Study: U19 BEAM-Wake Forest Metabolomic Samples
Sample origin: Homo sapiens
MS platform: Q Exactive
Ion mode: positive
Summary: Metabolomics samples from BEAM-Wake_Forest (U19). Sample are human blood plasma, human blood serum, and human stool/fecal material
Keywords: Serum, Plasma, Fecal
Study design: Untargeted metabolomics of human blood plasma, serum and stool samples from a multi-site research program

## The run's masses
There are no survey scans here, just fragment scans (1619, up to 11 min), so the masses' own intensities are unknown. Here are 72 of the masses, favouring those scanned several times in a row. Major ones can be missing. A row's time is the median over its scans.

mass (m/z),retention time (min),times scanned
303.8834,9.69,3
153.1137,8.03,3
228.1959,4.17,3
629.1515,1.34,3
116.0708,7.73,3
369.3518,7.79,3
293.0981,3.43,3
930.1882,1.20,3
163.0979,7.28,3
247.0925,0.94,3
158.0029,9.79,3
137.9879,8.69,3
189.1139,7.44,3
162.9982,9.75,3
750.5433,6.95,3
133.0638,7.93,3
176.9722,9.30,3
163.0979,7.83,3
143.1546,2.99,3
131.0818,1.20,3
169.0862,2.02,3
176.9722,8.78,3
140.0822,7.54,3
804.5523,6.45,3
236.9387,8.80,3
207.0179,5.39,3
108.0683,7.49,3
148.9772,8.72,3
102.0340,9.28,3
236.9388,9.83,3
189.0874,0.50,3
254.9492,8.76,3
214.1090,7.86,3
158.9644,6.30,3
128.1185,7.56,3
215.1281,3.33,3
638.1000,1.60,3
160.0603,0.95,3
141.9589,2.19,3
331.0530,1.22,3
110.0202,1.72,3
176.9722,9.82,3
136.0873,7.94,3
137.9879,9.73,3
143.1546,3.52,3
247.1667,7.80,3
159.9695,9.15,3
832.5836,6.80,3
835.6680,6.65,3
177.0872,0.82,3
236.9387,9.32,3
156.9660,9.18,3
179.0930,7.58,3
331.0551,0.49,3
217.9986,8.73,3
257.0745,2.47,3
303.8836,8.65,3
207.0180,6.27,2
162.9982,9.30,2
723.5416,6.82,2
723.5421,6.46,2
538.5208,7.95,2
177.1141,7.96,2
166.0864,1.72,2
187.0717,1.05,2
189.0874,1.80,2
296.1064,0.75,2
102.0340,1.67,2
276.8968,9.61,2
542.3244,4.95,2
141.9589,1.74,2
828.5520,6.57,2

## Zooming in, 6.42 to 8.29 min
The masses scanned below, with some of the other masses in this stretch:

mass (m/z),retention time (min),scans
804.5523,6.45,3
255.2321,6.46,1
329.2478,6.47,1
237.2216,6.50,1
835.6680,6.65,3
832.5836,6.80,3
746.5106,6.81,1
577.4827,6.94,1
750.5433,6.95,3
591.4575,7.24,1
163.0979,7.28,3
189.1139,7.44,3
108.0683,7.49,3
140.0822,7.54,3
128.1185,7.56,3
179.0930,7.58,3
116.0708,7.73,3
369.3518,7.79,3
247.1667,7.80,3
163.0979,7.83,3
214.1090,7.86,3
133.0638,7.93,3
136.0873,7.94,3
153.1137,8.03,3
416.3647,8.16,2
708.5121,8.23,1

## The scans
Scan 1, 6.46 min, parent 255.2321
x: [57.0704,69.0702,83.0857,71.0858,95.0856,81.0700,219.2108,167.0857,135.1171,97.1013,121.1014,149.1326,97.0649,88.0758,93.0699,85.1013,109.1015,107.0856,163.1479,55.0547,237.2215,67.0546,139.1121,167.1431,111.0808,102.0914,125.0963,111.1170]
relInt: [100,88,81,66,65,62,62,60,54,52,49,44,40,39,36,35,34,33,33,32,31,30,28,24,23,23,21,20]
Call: Ion formula C16H31O2+; adduct and structure open. (p = 1.00). Likely class: Fatty Acyls.
Fragment ions:
237.2215 C16H29O+ loss of H2O
219.2108 C16H27+ loss of 2 H2O
167.1431 C11H19O+ loss of C5H12O
139.1121 C9H15O+ loss of C7H16O
135.1171 C10H15+
125.0963 C8H13O+ loss of C8H18O
121.1014 C9H13+
111.1170 C8H15+ loss of C8H16O2
111.0808 C7H11O+ loss of C9H20O
109.1015 C8H13+ loss of C8H18O2
107.0856 C8H11+
97.1013 C7H13+ loss of C9H18O2
97.0649 C6H9O+ loss of C10H22O
95.0856 C7H11+ loss of C9H20O2
93.0699 C7H9+
85.1013 C6H13+ loss of C10H18O2
83.0857 C6H11+ loss of C10H20O2
81.0700 C6H9+ loss of C10H22O2
71.0858 C5H11+ loss of C11H20O2
69.0702 C5H9+ loss of C11H22O2
67.0546 C5H7+ loss of C11H24O2
57.0704 C4H9+ loss of C12H22O2
55.0547 C4H7+

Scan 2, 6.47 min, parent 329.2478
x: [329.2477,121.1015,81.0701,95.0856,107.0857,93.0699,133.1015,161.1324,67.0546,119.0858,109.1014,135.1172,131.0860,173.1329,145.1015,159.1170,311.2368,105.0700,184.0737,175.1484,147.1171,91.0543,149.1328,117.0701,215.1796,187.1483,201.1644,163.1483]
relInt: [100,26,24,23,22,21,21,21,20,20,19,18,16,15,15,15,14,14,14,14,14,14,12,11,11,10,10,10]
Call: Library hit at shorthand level: FA 22:6 | C22H32O2 | [M+H]+. Belongs to fatty acid.
Fragment ions:
329.2477 C22H33O2+ (precursor)
311.2368 C22H31O+ loss of H2O
215.1796 C16H23+ loss of C6H10O2
201.1644 C15H21+ loss of C7H12O2
187.1483 C14H19+ loss of C8H14O2
175.1484 C13H19+ loss of C9H14O2
173.1329 C13H17+ loss of C9H16O2
163.1483 C12H19+ loss of C10H14O2
161.1324 C12H17+ loss of C10H16O2
159.1170 C12H15+ loss of C10H18O2
149.1328 C11H17+ loss of C11H16O2
147.1171 C11H15+ loss of C11H18O2
145.1015 C11H13+ loss of C11H20O2
135.1172 C10H15+ loss of C12H18O2
133.1015 C10H13+ loss of C12H20O2
131.0860 C10H11+ loss of C12H22O2
121.1015 C9H13+
119.0858 C9H11+
117.0701 C9H9+
109.1014 C8H13+
107.0857 C8H11+
105.0700 C8H9+
95.0856 C7H11+
93.0699 C7H9+
91.0543 C7H7+
81.0701 C6H9+
67.0546 C5H7+

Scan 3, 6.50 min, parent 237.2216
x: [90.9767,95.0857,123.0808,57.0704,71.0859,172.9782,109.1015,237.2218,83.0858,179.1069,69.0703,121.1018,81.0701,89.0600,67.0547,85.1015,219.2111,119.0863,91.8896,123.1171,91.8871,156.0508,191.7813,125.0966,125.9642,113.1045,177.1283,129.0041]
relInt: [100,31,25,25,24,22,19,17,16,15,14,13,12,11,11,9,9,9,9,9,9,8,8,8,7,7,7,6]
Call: Ion formula C16H29O+; adduct and structure open. (p = 0.93).
Fragment ions:
237.2218 C16H29O+ (precursor)
219.2111 C16H27+ loss of H2O
125.0966 C8H13O+ loss of C8H16
123.1171 C9H15+ loss of C7H14O
123.0808 C8H11O+ loss of C8H18
121.1018 C9H13+ loss of C7H16O
119.0863 C9H11+
109.1015 C8H13+ loss of C8H16O
95.0857 C7H11+ loss of C9H18O
85.1015 C6H13+ loss of C10H16O
83.0858 C6H11+ loss of C10H18O
81.0701 C6H9+ loss of C10H20O
71.0859 C5H11+ loss of C11H18O
69.0703 C5H9+ loss of C11H20O
67.0547 C5H7+ loss of C11H22O
57.0704 C4H9+ loss of C12H20O

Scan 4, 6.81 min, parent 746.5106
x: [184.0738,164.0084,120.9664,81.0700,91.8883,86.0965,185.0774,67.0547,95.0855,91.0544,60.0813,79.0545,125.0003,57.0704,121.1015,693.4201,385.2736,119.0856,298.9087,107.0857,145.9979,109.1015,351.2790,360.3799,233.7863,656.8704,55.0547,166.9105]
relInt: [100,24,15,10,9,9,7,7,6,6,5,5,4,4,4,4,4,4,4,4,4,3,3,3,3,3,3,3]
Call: The ion is best explained as C43H73NO7P+.
Fragment ions:
184.0738 C5H15NO4P+
125.0003 C2H6O4P+
121.1015 C9H13+
95.0855 C7H11+
91.0544 C7H7+
86.0965 C5H12N+
81.0700 C6H9+
79.0545 C6H7+
67.0547 C5H7+
60.0813 C3H10N+
57.0704 C4H9+

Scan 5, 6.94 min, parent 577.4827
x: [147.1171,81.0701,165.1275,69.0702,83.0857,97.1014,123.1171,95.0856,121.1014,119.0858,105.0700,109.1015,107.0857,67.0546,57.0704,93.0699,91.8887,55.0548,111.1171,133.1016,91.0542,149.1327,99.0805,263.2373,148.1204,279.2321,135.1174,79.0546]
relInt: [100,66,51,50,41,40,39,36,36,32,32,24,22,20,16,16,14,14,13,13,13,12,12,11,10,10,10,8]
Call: The ion is best explained as C36H65O5+.
Fragment ions:
279.2321 C18H31O2+
263.2373 C18H31O+
165.1275 C11H17O+
149.1327 C11H17+
147.1171 C11H15+
135.1174 C10H15+
133.1016 C10H13+
123.1171 C9H15+
121.1014 C9H13+
119.0858 C9H11+
111.1171 C8H15+
109.1015 C8H13+
107.0857 C8H11+
105.0700 C8H9+
99.0805 C6H11O+
97.1014 C7H13+
95.0856 C7H11+
93.0699 C7H9+
91.0542 C7H7+
83.0857 C6H11+
81.0701 C6H9+
79.0546 C6H7+
69.0702 C5H9+
67.0546 C5H7+
57.0704 C4H9+
55.0548 C4H7+

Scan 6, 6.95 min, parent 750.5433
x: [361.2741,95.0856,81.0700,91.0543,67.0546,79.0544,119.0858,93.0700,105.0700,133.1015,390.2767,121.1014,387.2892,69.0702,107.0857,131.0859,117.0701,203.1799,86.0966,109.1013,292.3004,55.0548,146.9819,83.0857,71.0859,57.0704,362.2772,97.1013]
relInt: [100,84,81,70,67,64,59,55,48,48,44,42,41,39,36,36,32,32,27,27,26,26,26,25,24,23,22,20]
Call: Ion formula C43H77NO7P+; adduct and structure open. (p = 0.96). Likely class: Glycerophospholipids.
Fragment ions:
390.2767 C20H41NO4P+
387.2892 C25H39O3+
361.2741 C23H37O3+
292.3004 C20H38N+
203.1799 C15H23+
133.1015 C10H13+
131.0859 C10H11+
121.1014 C9H13+
119.0858 C9H11+
117.0701 C9H9+
109.1013 C8H13+
107.0857 C8H11+
105.0700 C8H9+
97.1013 C7H13+
95.0856 C7H11+
93.0700 C7H9+
91.0543 C7H7+
86.0966 C5H12N+
83.0857 C6H11+
81.0700 C6H9+
79.0544 C6H7+
71.0859 C5H11+
69.0702 C5H9+
67.0546 C5H7+
57.0704 C4H9+
55.0548 C4H7+

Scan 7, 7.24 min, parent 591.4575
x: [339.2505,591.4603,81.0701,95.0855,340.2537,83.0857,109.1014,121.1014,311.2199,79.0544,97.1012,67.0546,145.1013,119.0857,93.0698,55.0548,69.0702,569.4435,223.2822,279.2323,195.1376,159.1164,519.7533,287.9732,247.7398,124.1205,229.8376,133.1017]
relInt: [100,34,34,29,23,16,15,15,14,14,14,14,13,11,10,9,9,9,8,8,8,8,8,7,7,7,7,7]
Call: Low-mass fragments fit 145.1013 C11H13+, 133.1017 C10H13+, 121.1014 C9H13+, 119.0857 C9H11+, 109.1014 C8H13+, 97.1012 C7H13+, 95.0855 C7H11+, 93.0698 C7H9+, 83.0857 C6H11+, 81.0701 C6H9+, 79.0544 C6H7+, 69.0702 C5H9+, 67.0546 C5H7+, 55.0548 C4H7+.

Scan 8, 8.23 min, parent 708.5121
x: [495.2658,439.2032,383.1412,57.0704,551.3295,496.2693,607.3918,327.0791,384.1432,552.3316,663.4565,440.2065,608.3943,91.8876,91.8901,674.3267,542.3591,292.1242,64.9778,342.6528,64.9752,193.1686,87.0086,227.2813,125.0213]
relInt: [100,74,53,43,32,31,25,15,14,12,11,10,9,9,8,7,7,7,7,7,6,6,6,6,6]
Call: Neutral losses: C2H7N to 663.4565. Low-mass fragments fit 57.0704 C4H9+. Formula candidates: C44H71NO4P+ 0.17.

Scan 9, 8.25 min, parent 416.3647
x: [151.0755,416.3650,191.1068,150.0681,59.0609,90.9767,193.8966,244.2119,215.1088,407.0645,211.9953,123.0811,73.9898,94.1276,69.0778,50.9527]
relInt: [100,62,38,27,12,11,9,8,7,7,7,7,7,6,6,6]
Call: Low-mass fragments fit 123.0811 C8H11O+, 59.0609 C2H7N2+.

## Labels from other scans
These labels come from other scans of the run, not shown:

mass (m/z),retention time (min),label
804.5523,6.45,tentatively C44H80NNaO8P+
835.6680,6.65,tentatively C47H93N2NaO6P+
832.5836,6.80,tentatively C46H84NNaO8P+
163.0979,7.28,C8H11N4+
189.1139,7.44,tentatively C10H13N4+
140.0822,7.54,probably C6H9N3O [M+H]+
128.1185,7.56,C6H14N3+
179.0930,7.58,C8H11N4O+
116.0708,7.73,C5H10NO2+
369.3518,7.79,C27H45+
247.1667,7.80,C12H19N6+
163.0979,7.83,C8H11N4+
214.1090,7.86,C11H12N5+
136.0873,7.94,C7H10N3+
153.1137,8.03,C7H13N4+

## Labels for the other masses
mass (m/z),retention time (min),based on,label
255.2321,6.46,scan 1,C16H31O2+
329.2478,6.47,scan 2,"putatively FA 22:6, C22H32O2 [M+H]+"
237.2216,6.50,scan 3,C16H29O+
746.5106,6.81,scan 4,C43H73NO7P+
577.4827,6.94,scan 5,C36H65O5+
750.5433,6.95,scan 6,C43H77NO7P+
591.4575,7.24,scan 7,not assigned
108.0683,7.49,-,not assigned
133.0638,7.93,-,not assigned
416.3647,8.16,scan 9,not assigned
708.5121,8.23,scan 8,not assigned